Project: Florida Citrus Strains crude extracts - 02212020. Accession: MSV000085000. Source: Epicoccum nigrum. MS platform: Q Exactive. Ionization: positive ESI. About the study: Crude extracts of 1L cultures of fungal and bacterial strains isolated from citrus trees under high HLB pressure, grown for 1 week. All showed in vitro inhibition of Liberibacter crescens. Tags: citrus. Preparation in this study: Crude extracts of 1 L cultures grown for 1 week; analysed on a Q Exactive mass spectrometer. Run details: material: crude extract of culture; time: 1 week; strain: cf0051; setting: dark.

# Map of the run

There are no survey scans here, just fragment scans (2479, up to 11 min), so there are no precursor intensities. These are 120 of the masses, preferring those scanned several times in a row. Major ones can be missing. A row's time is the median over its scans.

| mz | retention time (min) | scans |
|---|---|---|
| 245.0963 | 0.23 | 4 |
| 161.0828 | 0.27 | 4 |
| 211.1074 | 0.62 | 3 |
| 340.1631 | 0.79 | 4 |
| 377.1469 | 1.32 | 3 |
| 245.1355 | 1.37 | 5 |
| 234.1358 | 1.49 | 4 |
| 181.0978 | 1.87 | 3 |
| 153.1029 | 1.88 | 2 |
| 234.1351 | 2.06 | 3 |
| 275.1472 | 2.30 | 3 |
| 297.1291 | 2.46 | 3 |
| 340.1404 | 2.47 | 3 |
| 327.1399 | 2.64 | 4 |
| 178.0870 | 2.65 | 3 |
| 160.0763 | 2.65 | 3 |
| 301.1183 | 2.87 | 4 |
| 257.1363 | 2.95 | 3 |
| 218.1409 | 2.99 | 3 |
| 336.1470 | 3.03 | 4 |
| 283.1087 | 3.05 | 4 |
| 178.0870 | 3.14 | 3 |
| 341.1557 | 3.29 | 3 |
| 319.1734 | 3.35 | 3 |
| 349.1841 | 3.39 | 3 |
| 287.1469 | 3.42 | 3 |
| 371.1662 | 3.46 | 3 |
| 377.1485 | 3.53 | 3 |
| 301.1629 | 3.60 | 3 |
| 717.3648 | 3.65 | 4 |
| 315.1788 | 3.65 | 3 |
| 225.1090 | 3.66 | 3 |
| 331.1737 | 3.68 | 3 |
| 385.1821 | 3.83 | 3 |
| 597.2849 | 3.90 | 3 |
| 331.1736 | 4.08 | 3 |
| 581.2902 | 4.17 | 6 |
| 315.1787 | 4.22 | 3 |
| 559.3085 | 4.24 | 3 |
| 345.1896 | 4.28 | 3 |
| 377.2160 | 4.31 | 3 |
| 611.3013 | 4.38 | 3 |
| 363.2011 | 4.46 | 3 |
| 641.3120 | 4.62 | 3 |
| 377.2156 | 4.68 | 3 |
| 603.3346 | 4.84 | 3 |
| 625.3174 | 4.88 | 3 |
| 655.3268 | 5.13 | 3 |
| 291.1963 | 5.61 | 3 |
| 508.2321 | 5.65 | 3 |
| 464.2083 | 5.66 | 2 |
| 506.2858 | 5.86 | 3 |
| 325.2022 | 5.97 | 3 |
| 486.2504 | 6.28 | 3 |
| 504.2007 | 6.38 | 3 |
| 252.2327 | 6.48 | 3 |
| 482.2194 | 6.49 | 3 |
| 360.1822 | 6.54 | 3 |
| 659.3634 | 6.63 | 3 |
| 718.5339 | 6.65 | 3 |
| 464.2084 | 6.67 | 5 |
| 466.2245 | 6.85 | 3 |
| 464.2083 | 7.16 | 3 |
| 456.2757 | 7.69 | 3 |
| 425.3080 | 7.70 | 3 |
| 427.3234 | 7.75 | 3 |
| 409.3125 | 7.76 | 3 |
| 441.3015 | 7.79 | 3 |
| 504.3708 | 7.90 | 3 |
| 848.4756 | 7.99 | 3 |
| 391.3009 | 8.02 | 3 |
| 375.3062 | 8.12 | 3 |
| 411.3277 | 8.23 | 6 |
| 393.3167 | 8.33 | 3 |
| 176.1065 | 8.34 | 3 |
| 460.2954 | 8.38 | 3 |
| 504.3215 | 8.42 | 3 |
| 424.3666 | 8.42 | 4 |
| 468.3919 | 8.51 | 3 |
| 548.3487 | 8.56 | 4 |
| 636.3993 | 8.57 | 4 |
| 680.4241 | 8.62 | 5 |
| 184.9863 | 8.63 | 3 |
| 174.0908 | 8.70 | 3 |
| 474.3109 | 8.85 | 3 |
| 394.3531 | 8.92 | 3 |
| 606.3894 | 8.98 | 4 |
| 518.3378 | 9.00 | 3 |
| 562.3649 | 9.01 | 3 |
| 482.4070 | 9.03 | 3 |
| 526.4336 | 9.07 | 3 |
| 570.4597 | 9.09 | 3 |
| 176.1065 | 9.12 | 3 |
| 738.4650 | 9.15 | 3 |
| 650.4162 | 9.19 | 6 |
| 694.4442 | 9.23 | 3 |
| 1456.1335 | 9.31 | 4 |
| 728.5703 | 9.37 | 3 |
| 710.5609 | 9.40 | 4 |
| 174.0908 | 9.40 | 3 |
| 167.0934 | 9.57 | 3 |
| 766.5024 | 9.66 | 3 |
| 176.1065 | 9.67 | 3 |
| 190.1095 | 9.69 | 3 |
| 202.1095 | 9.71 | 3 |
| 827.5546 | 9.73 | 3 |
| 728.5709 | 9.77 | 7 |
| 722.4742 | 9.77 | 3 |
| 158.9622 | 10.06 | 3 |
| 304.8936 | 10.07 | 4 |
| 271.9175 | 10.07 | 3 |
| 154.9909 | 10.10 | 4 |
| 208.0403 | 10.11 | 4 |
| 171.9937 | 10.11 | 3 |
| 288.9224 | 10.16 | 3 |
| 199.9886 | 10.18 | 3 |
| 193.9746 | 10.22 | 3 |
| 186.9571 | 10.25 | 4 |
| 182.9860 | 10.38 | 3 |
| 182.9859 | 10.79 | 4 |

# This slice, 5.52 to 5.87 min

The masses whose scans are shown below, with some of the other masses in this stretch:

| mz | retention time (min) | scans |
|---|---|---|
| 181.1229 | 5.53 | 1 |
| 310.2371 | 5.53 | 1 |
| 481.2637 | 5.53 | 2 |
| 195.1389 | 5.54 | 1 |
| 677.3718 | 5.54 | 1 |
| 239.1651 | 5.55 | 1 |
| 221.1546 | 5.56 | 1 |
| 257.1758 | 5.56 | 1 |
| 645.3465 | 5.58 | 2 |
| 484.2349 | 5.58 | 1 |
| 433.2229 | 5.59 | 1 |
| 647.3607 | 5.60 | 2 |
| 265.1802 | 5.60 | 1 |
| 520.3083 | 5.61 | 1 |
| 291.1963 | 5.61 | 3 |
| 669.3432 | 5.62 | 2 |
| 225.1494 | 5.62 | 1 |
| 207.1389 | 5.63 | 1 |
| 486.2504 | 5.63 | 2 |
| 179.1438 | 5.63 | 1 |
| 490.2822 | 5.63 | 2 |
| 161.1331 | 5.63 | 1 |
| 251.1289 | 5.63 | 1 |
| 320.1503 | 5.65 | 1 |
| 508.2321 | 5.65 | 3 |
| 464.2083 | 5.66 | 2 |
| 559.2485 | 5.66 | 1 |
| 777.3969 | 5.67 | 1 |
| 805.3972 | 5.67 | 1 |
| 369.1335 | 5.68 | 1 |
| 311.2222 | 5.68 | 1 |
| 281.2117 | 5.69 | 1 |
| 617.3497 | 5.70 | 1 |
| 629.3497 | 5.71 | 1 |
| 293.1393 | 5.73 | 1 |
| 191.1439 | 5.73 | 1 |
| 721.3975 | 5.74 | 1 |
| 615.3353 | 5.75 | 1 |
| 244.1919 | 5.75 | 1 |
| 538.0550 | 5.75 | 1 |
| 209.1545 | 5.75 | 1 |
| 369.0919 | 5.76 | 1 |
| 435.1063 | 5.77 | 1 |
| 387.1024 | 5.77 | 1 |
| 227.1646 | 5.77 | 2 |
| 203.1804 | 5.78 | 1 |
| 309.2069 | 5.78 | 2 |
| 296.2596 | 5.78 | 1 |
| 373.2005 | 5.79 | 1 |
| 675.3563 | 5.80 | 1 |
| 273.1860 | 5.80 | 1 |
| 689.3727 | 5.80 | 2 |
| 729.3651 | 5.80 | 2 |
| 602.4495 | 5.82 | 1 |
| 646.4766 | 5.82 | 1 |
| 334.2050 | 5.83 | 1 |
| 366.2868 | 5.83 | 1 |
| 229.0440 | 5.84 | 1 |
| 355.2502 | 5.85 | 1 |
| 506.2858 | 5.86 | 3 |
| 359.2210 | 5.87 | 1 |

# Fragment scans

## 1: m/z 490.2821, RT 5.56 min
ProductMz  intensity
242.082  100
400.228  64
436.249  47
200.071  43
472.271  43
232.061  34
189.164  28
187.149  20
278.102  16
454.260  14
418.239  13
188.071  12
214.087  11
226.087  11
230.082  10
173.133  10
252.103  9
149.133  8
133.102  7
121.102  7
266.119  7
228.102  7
Ion C27H40NO7+, likely [M+H]+ of C27H39NO7; structure open.
Peak assignments:
- m/z 121.102 C9H13+
- m/z 133.102 C10H13+
- m/z 149.133 C11H17+
- m/z 173.133 C13H17+
- m/z 187.149 C14H19+
- m/z 188.071 C11H10NO2+
- m/z 189.164 C14H21+
- m/z 200.071 C12H10NO2+
- m/z 214.087 C13H12NO2+
- m/z 226.087 C14H12NO2+
- m/z 228.102 C14H14NO2+
- m/z 230.082 C13H12NO3+
- m/z 232.061 C12H10NO4+
- m/z 242.082 C14H12NO3+
- m/z 252.103 C16H14NO2+
- m/z 266.119 C17H16NO2+
- m/z 400.228 C27H30NO2+
- m/z 418.239 C27H32NO3+
- m/z 436.249 C27H34NO4+ (3 H2O lost)
- m/z 454.260 C27H36NO5+ (2 H2O lost)
- m/z 472.271 C27H38NO6+ (H2O lost)

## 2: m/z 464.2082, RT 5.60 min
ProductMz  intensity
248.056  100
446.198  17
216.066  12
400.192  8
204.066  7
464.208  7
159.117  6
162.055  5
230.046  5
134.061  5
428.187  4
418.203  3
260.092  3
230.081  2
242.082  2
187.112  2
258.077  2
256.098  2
Ion C27H30NO6+, likely [M+H]+ of C27H29NO6; structure open.
Peak assignments:
- m/z 134.061 C8H8NO+
- m/z 159.117 C12H15+
- m/z 162.055 C9H8NO2+
- m/z 204.066 C11H10NO3+
- m/z 216.066 C12H10NO3+
- m/z 230.046 C12H8NO4+
- m/z 248.056 C12H10NO5+
- m/z 400.192 C26H26NO3+ (CH2O2 + H2O lost)
- m/z 446.198 C27H28NO5+ (H2O lost)
- m/z 464.208 precursor
Candidates for C27H29NO6 [M+H]+, with the chance of each:
- CC=CC1C(C(=O)c2c(O)c(-c3ccc(O)cc3)c[nH]c2=O)C=C(C)C2CCC(C(=O)O)CC21: 0.22
- none of these: 0.78

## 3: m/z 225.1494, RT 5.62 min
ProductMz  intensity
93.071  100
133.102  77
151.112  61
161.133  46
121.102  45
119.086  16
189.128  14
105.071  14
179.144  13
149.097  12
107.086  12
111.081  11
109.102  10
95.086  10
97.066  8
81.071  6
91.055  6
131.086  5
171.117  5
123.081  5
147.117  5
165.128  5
Ion C13H21O3+, likely [M+H]+ of C13H20O3; structure open.
Peak assignments:
- m/z 81.071 C6H9+
- m/z 91.055 C7H7+
- m/z 93.071 C7H9+
- m/z 95.086 C7H11+
- m/z 97.066 C6H9O+
- m/z 105.071 C8H9+
- m/z 107.086 C8H11+
- m/z 109.102 C8H13+
- m/z 111.081 C7H11O+
- m/z 119.086 C9H11+
- m/z 121.102 C9H13+
- m/z 123.081 C8H11O+
- m/z 131.086 C10H11+
- m/z 133.102 C10H13+ (C3H8O3 lost)
- m/z 147.117 C11H15+ (C2H6O3 lost)
- m/z 149.097 C10H13O+ (C3H8O2 lost)
- m/z 151.112 C10H15O+ (C3H6O2 lost)
- m/z 161.133 C12H17+ (CH2O2 + H2O lost)
- m/z 165.128 C11H17O+ (C2H4O2 lost)
- m/z 171.117 C13H15+ (3 H2O lost)
- m/z 179.144 C12H19O+ (CH2O2 lost)
- m/z 189.128 C13H17O+ (2 H2O lost)

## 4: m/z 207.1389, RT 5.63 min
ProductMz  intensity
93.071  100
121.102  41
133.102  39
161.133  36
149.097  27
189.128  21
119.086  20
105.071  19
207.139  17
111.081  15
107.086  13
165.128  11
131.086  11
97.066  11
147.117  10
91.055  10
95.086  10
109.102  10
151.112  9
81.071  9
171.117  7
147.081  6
Comes out with scan 3, and together they fit one molecule, C13H20O3, as [M+H]+ there and [M+H-H2O]+ here. The ion is then C13H19O2+.
Peak assignments:
- m/z 81.071 C6H9+
- m/z 91.055 C7H7+
- m/z 93.071 C7H9+
- m/z 95.086 C7H11+
- m/z 97.066 C6H9O+
- m/z 105.071 C8H9+
- m/z 107.086 C8H11+
- m/z 109.102 C8H13+ (C5H6O2 lost)
- m/z 111.081 C7H11O+ (C6H8O lost)
- m/z 119.086 C9H11+ (C4H8O2 lost)
- m/z 121.102 C9H13+ (C4H6O2 lost)
- m/z 131.086 C10H11+ (C3H8O2 lost)
- m/z 133.102 C10H13+ (C3H6O2 lost)
- m/z 147.081 C10H11O+ (C3H8O lost)
- m/z 147.117 C11H15+ (C2H4O2 lost)
- m/z 149.097 C10H13O+ (C3H6O lost)
- m/z 151.112 C10H15O+ (C3H4O lost)
- m/z 161.133 C12H17+ (CH2O2 lost)
- m/z 165.128 C11H17O+ (C2H2O lost)
- m/z 171.117 C13H15+ (2 H2O lost)
- m/z 189.128 C13H17O+ (H2O lost)
- m/z 207.139 precursor

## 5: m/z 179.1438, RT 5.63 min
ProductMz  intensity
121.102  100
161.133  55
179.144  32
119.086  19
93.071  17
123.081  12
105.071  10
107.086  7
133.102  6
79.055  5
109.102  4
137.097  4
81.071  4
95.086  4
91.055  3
Ion C12H19O+, likely [M+H]+ of C12H18O; structure open.
Peak assignments:
- m/z 79.055 C6H7+
- m/z 93.071 C7H9+ (C5H10O lost)
- m/z 105.071 C8H9+ (C4H10O lost)
- m/z 107.086 C8H11+ (C4H8O lost)
- m/z 109.102 C8H13+ (C4H6O lost)
- m/z 119.086 C9H11+ (C3H8O lost)
- m/z 121.102 C9H13+ (C3H6O lost)
- m/z 123.081 C8H11O+ (C4H8 lost)
- m/z 133.102 C10H13+ (C2H6O lost)
- m/z 137.097 C9H13O+ (C3H6 lost)
- m/z 161.133 C12H17+ (H2O lost)
- m/z 179.144 precursor

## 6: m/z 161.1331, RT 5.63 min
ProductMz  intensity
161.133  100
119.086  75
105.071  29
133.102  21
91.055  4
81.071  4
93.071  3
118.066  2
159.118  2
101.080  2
Elutes with scan 5, and together they fit one molecule, C12H18O, as [M+H]+ there and [M+H-H2O]+ here. So this ion is probably C12H17+.
Peak assignments:
- m/z 81.071 C6H9+ (C6H8 lost)
- m/z 91.055 C7H7+ (C5H10 lost)
- m/z 93.071 C7H9+ (C5H8 lost)
- m/z 105.071 C8H9+ (C4H8 lost)
- m/z 119.086 C9H11+ (C3H6 lost)
- m/z 133.102 C10H13+ (C2H4 lost)
- m/z 161.133 precursor

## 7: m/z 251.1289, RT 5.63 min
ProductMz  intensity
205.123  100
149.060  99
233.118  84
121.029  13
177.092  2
Ion C14H19O4+, likely [M+H]+ of C14H18O4; structure open. Class: Organooxygen compounds.
Peak assignments:
- m/z 121.029 C7H5O2+
- m/z 149.060 C9H9O2+
- m/z 205.123 C13H17O2+ (CH2O2 lost)
- m/z 233.118 C14H17O3+ (H2O lost)
Candidates for C14H18O4 [M+H]+, with the chance of each:
- 5-(4-ethoxyphenyl)-3-methyl-5-oxopentanoic acid, CCOc1ccc(C(=O)CC(C)CC(=O)O)cc1: 0.22
- 6-(4-ethoxyphenyl)-6-oxohexanoic acid, CCOc1ccc(C(=O)CCCCC(=O)O)cc1: 0.17
- none of these: 0.61

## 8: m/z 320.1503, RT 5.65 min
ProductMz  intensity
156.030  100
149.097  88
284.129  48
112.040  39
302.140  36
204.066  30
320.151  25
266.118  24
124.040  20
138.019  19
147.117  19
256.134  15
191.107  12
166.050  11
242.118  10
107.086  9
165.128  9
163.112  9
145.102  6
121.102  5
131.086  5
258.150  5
Ion C17H22NO5+, likely [M+H]+ of C17H21NO5; structure open.
Peak assignments:
- m/z 107.086 C8H11+
- m/z 112.040 C5H6NO2+
- m/z 121.102 C9H13+
- m/z 124.040 C6H6NO2+
- m/z 131.086 C10H11+
- m/z 138.019 C6H4NO3+
- m/z 145.102 C11H13+
- m/z 147.117 C11H15+
- m/z 149.097 C10H13O+
- m/z 156.030 C6H6NO4+
- m/z 163.112 C11H15O+
- m/z 165.128 C11H17O+
- m/z 166.050 C8H8NO3+
- m/z 191.107 C12H15O2+
- m/z 204.066 C11H10NO3+
- m/z 242.118 C15H16NO2+ (C2H6O3 lost)
- m/z 256.134 C16H18NO2+ (CH2O2 + H2O lost)
- m/z 258.150 C16H20NO2+ (CH2O3 lost)
- m/z 266.118 C17H16NO2+ (3 H2O lost)
- m/z 284.129 C17H18NO3+ (2 H2O lost)
- m/z 302.140 C17H20NO4+ (H2O lost)
- m/z 320.151 precursor

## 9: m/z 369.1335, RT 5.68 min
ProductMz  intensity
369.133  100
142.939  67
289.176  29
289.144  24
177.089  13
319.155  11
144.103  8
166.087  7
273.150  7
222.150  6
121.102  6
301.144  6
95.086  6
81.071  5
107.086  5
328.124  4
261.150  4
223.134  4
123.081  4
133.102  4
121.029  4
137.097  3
Mass differences fit SO3 to 289.176. By mass alone: 144.103 C7H14NO2+, 137.097 C9H13O+, 133.102 C10H13+, 123.081 C8H11O+, 121.102 C9H13+, 107.086 C8H11+, 95.086 C7H11+, 81.071 C6H9+. No confident formula. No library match.

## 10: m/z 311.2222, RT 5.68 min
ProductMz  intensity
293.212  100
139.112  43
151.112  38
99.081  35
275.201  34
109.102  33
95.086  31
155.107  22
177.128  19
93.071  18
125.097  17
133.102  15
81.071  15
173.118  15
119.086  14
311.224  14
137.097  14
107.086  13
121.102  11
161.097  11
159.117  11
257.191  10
The ion is C18H31O4+.
Peak assignments:
- m/z 81.071 C6H9+
- m/z 93.071 C7H9+
- m/z 95.086 C7H11+
- m/z 99.081 C6H11O+
- m/z 107.086 C8H11+
- m/z 109.102 C8H13+
- m/z 119.086 C9H11+
- m/z 121.102 C9H13+
- m/z 125.097 C8H13O+
- m/z 133.102 C10H13+
- m/z 137.097 C9H13O+
- m/z 139.112 C9H15O+
- m/z 151.112 C10H15O+
- m/z 155.107 C9H15O2+
- m/z 159.117 C12H15+
- m/z 161.097 C11H13O+
- m/z 173.118 C9H17O3+
- m/z 177.128 C12H17O+
- m/z 257.191 C18H25O+ (3 H2O lost)
- m/z 275.201 C18H27O2+ (2 H2O lost)
- m/z 293.212 C18H29O3+ (H2O lost)
- m/z 311.224 precursor

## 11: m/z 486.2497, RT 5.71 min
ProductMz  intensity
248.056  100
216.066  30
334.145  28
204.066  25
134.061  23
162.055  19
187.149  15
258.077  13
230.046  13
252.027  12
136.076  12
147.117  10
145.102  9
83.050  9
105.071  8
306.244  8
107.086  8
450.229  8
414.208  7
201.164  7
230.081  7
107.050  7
Ion C27H36NO7+, likely [M+H]+ of C27H35NO7; structure open.
Peak assignments:
- m/z 83.050 C5H7O+
- m/z 105.071 C8H9+
- m/z 107.050 C7H7O+
- m/z 107.086 C8H11+
- m/z 134.061 C8H8NO+
- m/z 136.076 C8H10NO+
- m/z 145.102 C11H13+
- m/z 147.117 C11H15+
- m/z 162.055 C9H8NO2+
- m/z 187.149 C14H19+
- m/z 201.164 C15H21+
- m/z 204.066 C11H10NO3+
- m/z 216.066 C12H10NO3+
- m/z 230.046 C12H8NO4+
- m/z 248.056 C12H10NO5+
- m/z 252.027 C11H8O7+•
- m/z 258.077 C14H12NO4+
- m/z 306.244 C19H32NO2+
- m/z 414.208 C27H28NO3+
- m/z 450.229 C27H32NO5+ (2 H2O lost)

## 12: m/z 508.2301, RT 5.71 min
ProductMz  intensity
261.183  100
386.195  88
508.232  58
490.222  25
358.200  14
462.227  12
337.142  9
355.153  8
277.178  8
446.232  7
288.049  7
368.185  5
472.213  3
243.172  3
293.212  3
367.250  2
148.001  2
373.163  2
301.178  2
Comes out with scan 11, and together they fit one molecule, C27H35NO7, as [M+H]+ there and [M+Na]+ here. The ion is then C27H35NNaO7+.
Peak assignments:
- m/z 261.183 C15H26NaO2+
- m/z 277.178 C15H26NaO3+
- m/z 288.049 C12H11NNaO6+
- m/z 337.142 C19H22NaO4+
- m/z 355.153 C19H24NaO5+
- m/z 358.200 C19H29NNaO4+
- m/z 368.185 C20H27NNaO4+
- m/z 386.195 C20H29NNaO5+
- m/z 446.232 C26H33NNaO4+ (CH2O3 lost)
- m/z 462.227 C26H33NNaO5+ (CH2O2 lost)
- m/z 490.222 C27H33NNaO6+ (H2O lost)
- m/z 508.232 precursor

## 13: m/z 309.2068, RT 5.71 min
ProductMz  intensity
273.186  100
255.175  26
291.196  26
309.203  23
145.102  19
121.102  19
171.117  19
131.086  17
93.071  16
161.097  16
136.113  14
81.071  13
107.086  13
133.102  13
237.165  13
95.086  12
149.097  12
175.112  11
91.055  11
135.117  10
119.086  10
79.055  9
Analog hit: FA 18:2;O3 | [M+H-H2O]+ | delta -2.0157 | -H2. That gives C18H29O4+. The scaffold is a hypothesis.
Peak assignments:
- m/z 79.055 C6H7+
- m/z 81.071 C6H9+
- m/z 91.055 C7H7+
- m/z 93.071 C7H9+
- m/z 95.086 C7H11+
- m/z 107.086 C8H11+
- m/z 119.086 C9H11+
- m/z 121.102 C9H13+
- m/z 131.086 C10H11+
- m/z 133.102 C10H13+
- m/z 135.117 C10H15+
- m/z 145.102 C11H13+
- m/z 149.097 C10H13O+
- m/z 161.097 C11H13O+
- m/z 175.112 C12H15O+
- m/z 237.165 C18H21+
- m/z 255.175 C18H23O+ (3 H2O lost)
- m/z 273.186 C18H25O2+ (2 H2O lost)
- m/z 291.196 C18H27O3+ (H2O lost)

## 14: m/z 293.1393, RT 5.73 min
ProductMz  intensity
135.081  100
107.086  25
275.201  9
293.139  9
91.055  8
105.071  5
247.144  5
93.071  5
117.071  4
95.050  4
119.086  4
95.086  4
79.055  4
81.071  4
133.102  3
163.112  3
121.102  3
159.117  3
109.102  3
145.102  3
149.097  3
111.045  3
The ion is C16H21O5+.
Peak assignments:
- m/z 91.055 C7H7+
- m/z 93.071 C7H9+
- m/z 95.050 C6H7O+
- m/z 105.071 C8H9+
- m/z 107.086 C8H11+
- m/z 117.071 C9H9+
- m/z 135.081 C9H11O+
- m/z 293.139 precursor

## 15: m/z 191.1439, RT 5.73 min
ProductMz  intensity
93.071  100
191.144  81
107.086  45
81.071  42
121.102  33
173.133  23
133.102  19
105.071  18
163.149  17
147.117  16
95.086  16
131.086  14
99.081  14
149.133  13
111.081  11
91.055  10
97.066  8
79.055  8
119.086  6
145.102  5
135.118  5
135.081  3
The ion is C13H19O+.
Peak assignments:
- m/z 79.055 C6H7+
- m/z 81.071 C6H9+
- m/z 91.055 C7H7+
- m/z 93.071 C7H9+ (C6H10O lost)
- m/z 95.086 C7H11+ (C6H8O lost)
- m/z 97.066 C6H9O+ (C7H10 lost)
- m/z 99.081 C6H11O+ (C7H8 lost)
- m/z 105.071 C8H9+ (C5H10O lost)
- m/z 107.086 C8H11+ (C5H8O lost)
- m/z 111.081 C7H11O+ (C6H8 lost)
- m/z 119.086 C9H11+ (C4H8O lost)
- m/z 121.102 C9H13+ (C4H6O lost)
- m/z 131.086 C10H11+ (C3H8O lost)
- m/z 133.102 C10H13+ (C3H6O lost)
- m/z 135.118 C10H15+ (C3H4O lost)
- m/z 145.102 C11H13+ (C2H6O lost)
- m/z 147.117 C11H15+ (C2H4O lost)
- m/z 149.133 C11H17+ (C2H2O lost)
- m/z 163.149 C12H19+ (CO lost)
- m/z 173.133 C13H17+ (H2O lost)
- m/z 191.144 precursor

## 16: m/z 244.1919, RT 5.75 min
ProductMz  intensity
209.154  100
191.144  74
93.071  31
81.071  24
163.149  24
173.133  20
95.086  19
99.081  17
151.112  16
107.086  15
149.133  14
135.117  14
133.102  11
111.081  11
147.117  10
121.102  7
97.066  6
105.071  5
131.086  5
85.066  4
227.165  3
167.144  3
Ion C13H26NO3+, likely [M+NH4]+ of C13H22O3; structure open.
Peak assignments:
- m/z 81.071 C6H9+
- m/z 85.066 C5H9O+
- m/z 93.071 C7H9+
- m/z 95.086 C7H11+
- m/z 97.066 C6H9O+
- m/z 99.081 C6H11O+
- m/z 105.071 C8H9+
- m/z 107.086 C8H11+
- m/z 111.081 C7H11O+
- m/z 121.102 C9H13+
- m/z 131.086 C10H11+
- m/z 133.102 C10H13+
- m/z 135.117 C10H15+
- m/z 147.117 C11H15+
- m/z 149.133 C11H17+
- m/z 151.112 C10H15O+
- m/z 163.149 C12H19+
- m/z 173.133 C13H17+
- m/z 191.144 C13H19O+ (2 H2O + NH3 lost)
- m/z 209.154 C13H21O2+ (H2O + NH3 lost)

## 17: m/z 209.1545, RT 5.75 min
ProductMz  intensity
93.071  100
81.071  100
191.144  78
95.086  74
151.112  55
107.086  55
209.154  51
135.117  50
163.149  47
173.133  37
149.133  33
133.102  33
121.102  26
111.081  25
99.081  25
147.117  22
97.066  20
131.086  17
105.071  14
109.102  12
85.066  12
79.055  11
Elutes with scan 16, and together they fit one molecule, C13H22O3, as [M+NH4]+ there and [M+H-H2O]+ here. So this ion is probably C13H21O2+.
Peak assignments:
- m/z 79.055 C6H7+
- m/z 81.071 C6H9+
- m/z 85.066 C5H9O+
- m/z 93.071 C7H9+
- m/z 95.086 C7H11+
- m/z 97.066 C6H9O+
- m/z 99.081 C6H11O+
- m/z 105.071 C8H9+
- m/z 107.086 C8H11+
- m/z 109.102 C8H13+
- m/z 111.081 C7H11O+ (C6H10O lost)
- m/z 121.102 C9H13+ (C4H8O2 lost)
- m/z 131.086 C10H11+
- m/z 133.102 C10H13+ (C3H8O2 lost)
- m/z 135.117 C10H15+ (C3H6O2 lost)
- m/z 147.117 C11H15+ (C2H6O2 lost)
- m/z 149.133 C11H17+ (C2H4O2 lost)
- m/z 151.112 C10H15O+ (C3H6O lost)
- m/z 163.149 C12H19+ (CH2O2 lost)
- m/z 173.133 C13H17+ (2 H2O lost)
- m/z 191.144 C13H19O+ (H2O lost)
- m/z 209.154 precursor

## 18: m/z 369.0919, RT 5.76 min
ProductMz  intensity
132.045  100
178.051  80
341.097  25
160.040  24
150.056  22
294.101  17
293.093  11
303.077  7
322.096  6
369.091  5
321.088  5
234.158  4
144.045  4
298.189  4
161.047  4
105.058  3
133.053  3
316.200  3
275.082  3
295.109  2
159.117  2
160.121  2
Ion C19H17N2O4S+, likely [M+H]+ of C19H16N2O4S; structure open. Class: Indoles and derivatives.
Peak assignments:
- m/z 132.045 C8H6NO+
- m/z 144.045 C9H6NO+
- m/z 150.056 C8H8NO2+
- m/z 160.040 C9H6NO2+
- m/z 178.051 C9H8NO3+
- m/z 293.093 C17H13N2O3+ (C2H4OS lost)
- m/z 294.101 C17H14N2O3+•
- m/z 303.077 C18H11N2O3+
- m/z 321.088 C18H13N2O4+ (CH4S lost)
- m/z 341.097 C18H17N2O3S+ (CO lost)
- m/z 369.091 precursor
Candidates for C19H16N2O4S [M+H]+, with the chance of each:
- Spirobrocazine B, CSC12Cc3cccc(O)c3N1C(=O)C1(Cc3ccccc3O1)NC2=O: 0.25
- none of these: 0.75

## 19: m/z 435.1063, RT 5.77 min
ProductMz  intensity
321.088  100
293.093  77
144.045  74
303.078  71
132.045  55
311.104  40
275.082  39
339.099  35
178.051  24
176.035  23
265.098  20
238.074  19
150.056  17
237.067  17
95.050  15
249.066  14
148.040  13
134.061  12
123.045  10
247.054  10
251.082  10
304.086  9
Ion C20H23N2O5S2+, likely [M+H]+ of C20H22N2O5S2; structure open.
Peak assignments:
- m/z 95.050 C6H7O+
- m/z 123.045 C7H7O2+
- m/z 132.045 C8H6NO+
- m/z 134.061 C8H8NO+
- m/z 144.045 C9H6NO+
- m/z 148.040 C8H6NO2+
- m/z 150.056 C8H8NO2+
- m/z 176.035 C9H6NO3+
- m/z 178.051 C9H8NO3+
- m/z 237.067 C14H9N2O2+
- m/z 238.074 C12H16NS2+
- m/z 247.054 C12H11N2O2S+
- m/z 249.066 C15H9N2O2+
- m/z 251.082 C15H11N2O2+
- m/z 265.098 C16H13N2O2+
- m/z 275.082 C17H11N2O2+
- m/z 293.093 C17H13N2O3+
- m/z 303.078 C18H11N2O3+
- m/z 311.104 C17H15N2O4+
- m/z 321.088 C18H13N2O4+
- m/z 339.099 C18H15N2O5+

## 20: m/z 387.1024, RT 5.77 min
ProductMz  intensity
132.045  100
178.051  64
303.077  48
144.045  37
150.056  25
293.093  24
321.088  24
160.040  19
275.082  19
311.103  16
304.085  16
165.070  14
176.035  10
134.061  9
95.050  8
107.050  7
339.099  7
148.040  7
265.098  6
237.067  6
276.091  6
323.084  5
Ion C19H19N2O5S+, likely [M+H]+ of C19H18N2O5S; structure open.
Peak assignments:
- m/z 95.050 C6H7O+
- m/z 107.050 C7H7O+
- m/z 132.045 C8H6NO+
- m/z 134.061 C8H8NO+
- m/z 144.045 C9H6NO+
- m/z 148.040 C8H6NO2+
- m/z 150.056 C8H8NO2+
- m/z 160.040 C9H6NO2+
- m/z 176.035 C9H6NO3+
- m/z 178.051 C9H8NO3+
- m/z 237.067 C14H9N2O2+
- m/z 275.082 C17H11N2O2+
- m/z 293.093 C17H13N2O3+ (C2H6O2S lost)
- m/z 303.077 C18H11N2O3+
- m/z 304.085 C18H12N2O3+•
- m/z 311.103 C17H15N2O4+ (C2H4OS lost)
- m/z 321.088 C18H13N2O4+
- m/z 339.099 C18H15N2O5+ (CH4S lost)

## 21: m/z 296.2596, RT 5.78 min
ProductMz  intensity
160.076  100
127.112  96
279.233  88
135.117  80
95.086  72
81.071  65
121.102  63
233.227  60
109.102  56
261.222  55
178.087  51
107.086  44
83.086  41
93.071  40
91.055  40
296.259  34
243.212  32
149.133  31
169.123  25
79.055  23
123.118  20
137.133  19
The ion is C18H34NO2+.
Peak assignments:
- m/z 79.055 C6H7+
- m/z 81.071 C6H9+
- m/z 83.086 C6H11+
- m/z 91.055 C7H7+
- m/z 93.071 C7H9+
- m/z 95.086 C7H11+
- m/z 107.086 C8H11+
- m/z 109.102 C8H13+
- m/z 121.102 C9H13+
- m/z 123.118 C9H15+
- m/z 127.112 C8H15O+
- m/z 135.117 C10H15+
- m/z 137.133 C10H17+
- m/z 149.133 C11H17+
- m/z 169.123 C10H17O2+
- m/z 233.227 C17H29+ (CH5NO2 lost)
- m/z 243.212 C18H27+ (2 H2O + NH3 lost)
- m/z 261.222 C18H29O+ (H2O + NH3 lost)
- m/z 279.233 C18H31O2+ (NH3 lost)
- m/z 296.259 precursor

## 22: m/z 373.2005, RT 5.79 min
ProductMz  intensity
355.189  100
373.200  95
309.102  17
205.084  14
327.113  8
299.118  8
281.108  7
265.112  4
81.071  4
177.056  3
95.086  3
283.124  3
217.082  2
Ion C20H30NaO5+, likely [M+Na]+ of C20H30O5; structure open. Class: Prenol lipids.
Peak assignments:
- m/z 205.084 C10H14NaO3+
- m/z 355.189 C20H28NaO4+ (H2O lost)
- m/z 373.200 precursor

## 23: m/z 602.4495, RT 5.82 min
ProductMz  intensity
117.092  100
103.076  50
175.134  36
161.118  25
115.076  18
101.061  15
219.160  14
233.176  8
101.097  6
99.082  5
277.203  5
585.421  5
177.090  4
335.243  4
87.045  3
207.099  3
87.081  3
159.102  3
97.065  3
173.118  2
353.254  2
Ion C29H64NO11+, likely [M+NH4]+ of C29H60O11; structure open.
Peak assignments:
- m/z 99.082 C6H11O+
- m/z 101.061 C5H9O2+
- m/z 101.097 C6H13O+
- m/z 103.076 C5H11O2+
- m/z 115.076 C6H11O2+
- m/z 117.092 C6H13O2+
- m/z 161.118 C8H17O3+
- m/z 175.134 C9H19O3+
- m/z 219.160 C11H23O4+
- m/z 233.176 C12H25O4+
- m/z 277.203 C14H29O5+

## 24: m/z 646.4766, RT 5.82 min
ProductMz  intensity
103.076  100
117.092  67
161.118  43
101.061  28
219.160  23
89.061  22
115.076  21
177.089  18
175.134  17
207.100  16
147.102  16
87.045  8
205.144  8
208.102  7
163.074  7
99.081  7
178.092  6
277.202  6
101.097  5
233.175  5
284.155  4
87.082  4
Ion C31H68NO12+, likely [M+NH4]+ of C31H64O12; structure open.
Peak assignments:
- m/z 87.045 C4H7O2+
- m/z 89.061 C4H9O2+
- m/z 99.081 C6H11O+
- m/z 101.061 C5H9O2+
- m/z 101.097 C6H13O+
- m/z 103.076 C5H11O2+
- m/z 115.076 C6H11O2+
- m/z 117.092 C6H13O2+
- m/z 147.102 C7H15O3+
- m/z 161.118 C8H17O3+
- m/z 175.134 C9H19O3+
- m/z 205.144 C10H21O4+
- m/z 219.160 C11H23O4+
- m/z 277.202 C14H29O5+

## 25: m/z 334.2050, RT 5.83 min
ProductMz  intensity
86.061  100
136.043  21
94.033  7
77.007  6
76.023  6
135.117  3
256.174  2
By mass alone: 86.061 C4H8NO+. Ranked ion formulas (unconfirmed): C16H32NO4S+, score 0.49. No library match.

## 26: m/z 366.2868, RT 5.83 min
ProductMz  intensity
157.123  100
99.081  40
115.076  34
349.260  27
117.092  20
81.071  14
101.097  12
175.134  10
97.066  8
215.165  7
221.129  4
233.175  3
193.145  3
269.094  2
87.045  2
Ion C18H40NO6+, likely [M+NH4]+ of C18H36O6; structure open.
Peak assignments:
- m/z 81.071 C6H9+
- m/z 97.066 C6H9O+
- m/z 99.081 C6H11O+
- m/z 101.097 C6H13O+
- m/z 115.076 C6H11O2+
- m/z 117.092 C6H13O2+
- m/z 157.123 C9H17O2+
- m/z 175.134 C9H19O3+
- m/z 349.260 C18H37O6+ (NH3 lost)
Candidates for C18H36O6 [M+NH4]+, with the chance of each:
- C=CCOCC(C)OCC(C)OCC(C)OCC(C)OCC(C)O: 0.17
- CC1COC(C)COC(C)COC(C)COC(C)COC(C)CO1: 0.11
- 1,5,9,13,17,21-hexaoxacyclotetracosane, C1COCCCOCCCOCCCOCCCOCCCOC1: 0.07
- C=CCOC(C)COC(C)COC(C)COC(C)COC(C)CO: 0.04
- none of these: 0.61

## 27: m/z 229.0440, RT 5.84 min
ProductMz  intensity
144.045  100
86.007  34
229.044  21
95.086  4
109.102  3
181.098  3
[M+H]+ of C12H8N2OS, probably Indothiazinone, O=C(c1nccs1)c1c[nH]c2ccccc12. Class: Indoles and derivatives.
Peak assignments:
- m/z 86.007 C3H4NS+
- m/z 144.045 C9H6NO+ (piece *C(=O)c1c[nH]c2ccccc12)
- m/z 229.044 precursor
Candidates for C12H8N2OS [M+H]+, with the chance of each:
- Indothiazinone, O=C(c1nccs1)c1c[nH]c2ccccc12: 0.80
- none of these: 0.20

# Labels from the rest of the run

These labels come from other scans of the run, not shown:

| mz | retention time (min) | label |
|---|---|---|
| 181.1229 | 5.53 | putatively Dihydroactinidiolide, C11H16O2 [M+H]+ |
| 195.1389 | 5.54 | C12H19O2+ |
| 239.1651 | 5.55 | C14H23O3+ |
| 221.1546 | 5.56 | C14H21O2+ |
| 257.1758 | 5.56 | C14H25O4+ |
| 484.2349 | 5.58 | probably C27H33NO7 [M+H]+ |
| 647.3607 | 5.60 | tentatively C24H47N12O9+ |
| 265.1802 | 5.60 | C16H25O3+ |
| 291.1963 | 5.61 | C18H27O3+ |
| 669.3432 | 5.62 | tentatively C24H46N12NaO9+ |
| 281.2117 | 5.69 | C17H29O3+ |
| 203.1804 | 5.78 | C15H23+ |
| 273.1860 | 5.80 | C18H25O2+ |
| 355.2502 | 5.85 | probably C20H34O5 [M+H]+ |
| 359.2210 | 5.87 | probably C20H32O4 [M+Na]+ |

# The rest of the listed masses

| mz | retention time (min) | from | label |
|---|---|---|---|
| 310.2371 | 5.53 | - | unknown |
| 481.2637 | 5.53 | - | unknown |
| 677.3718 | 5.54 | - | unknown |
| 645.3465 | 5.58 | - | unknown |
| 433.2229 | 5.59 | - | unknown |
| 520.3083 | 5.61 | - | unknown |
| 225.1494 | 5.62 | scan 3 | probably C13H20O3 [M+H]+ |
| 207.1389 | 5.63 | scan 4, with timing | probably [M+H-H2O]+ of the molecule that gives 225.1494 (C13H20O3) |
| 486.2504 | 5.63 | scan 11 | probably C27H35NO7 [M+H]+ |
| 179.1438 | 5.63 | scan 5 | probably C12H18O [M+H]+ |
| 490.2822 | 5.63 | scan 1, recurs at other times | probably C27H39NO7 [M+H]+ (perhaps background, or a peak's tail) |
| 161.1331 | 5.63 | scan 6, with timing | probably [M+H-H2O]+ of the molecule that gives 179.1438 (C12H18O) |
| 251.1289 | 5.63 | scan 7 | probably C14H18O4 [M+H]+ |
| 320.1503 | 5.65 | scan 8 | probably C17H21NO5 [M+H]+ |
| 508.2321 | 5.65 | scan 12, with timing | probably [M+Na]+ of the molecule that gives 486.2504 (C27H35NO7) |
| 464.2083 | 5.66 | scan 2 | probably C27H29NO6 [M+H]+ |
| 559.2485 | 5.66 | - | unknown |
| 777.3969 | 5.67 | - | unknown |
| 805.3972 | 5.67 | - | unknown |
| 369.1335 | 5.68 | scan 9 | unknown |
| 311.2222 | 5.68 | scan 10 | C18H31O4+ |
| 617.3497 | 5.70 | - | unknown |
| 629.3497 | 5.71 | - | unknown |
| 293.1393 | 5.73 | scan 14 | C16H21O5+ |
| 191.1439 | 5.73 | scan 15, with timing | probably [M+H-2H2O]+ of the molecule that gives 244.1919 (C13H22O3) |
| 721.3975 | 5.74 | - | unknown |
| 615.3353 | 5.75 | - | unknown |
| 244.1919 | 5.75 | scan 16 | probably C13H22O3 [M+NH4]+ |
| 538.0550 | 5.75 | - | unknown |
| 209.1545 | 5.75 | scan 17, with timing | probably [M+H-H2O]+ of the molecule that gives 244.1919 (C13H22O3) |
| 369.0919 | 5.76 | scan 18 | probably C19H16N2O4S [M+H]+ |
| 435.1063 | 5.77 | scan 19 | probably C20H22N2O5S2 [M+H]+ |
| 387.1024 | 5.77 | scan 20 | probably C19H18N2O5S [M+H]+ |
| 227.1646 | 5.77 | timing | probably [M+H]+ of the molecule that gives 244.1919 (C13H22O3) |
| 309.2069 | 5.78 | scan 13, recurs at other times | C18H29O4+ (perhaps background, or a peak's tail) |
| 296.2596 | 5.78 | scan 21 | C18H34NO2+ |
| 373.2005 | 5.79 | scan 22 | probably C20H30O5 [M+Na]+ |
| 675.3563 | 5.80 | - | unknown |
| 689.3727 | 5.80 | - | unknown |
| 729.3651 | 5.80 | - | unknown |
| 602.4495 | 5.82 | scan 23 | probably C29H60O11 [M+NH4]+ |
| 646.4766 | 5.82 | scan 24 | probably C31H64O12 [M+NH4]+ |
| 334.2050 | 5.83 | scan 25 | unknown |
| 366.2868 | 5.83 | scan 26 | probably C18H36O6 [M+NH4]+ |
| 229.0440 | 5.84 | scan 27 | likely Indothiazinone, C12H8N2OS [M+H]+ |
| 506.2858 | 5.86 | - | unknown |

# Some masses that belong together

- At 5.62 min, 2 masses probably come from one molecule, C13H20O3: 225.1494 [M+H]+ and 207.1389 [M+H-H2O]+.
- At 5.63 min, 2 masses probably come from one molecule, C27H35NO7: 486.2504 [M+H]+ and 508.2321 [M+Na]+.
- At 5.63 min, 2 masses probably come from one molecule, C12H18O: 179.1438 [M+H]+ and 161.1331 [M+H-H2O]+.
- At 5.75 min, 4 masses probably come from one molecule, C13H22O3: 244.1919 [M+NH4]+, 227.1646 [M+H]+, 209.1545 [M+H-H2O]+ and 191.1439 [M+H-2H2O]+.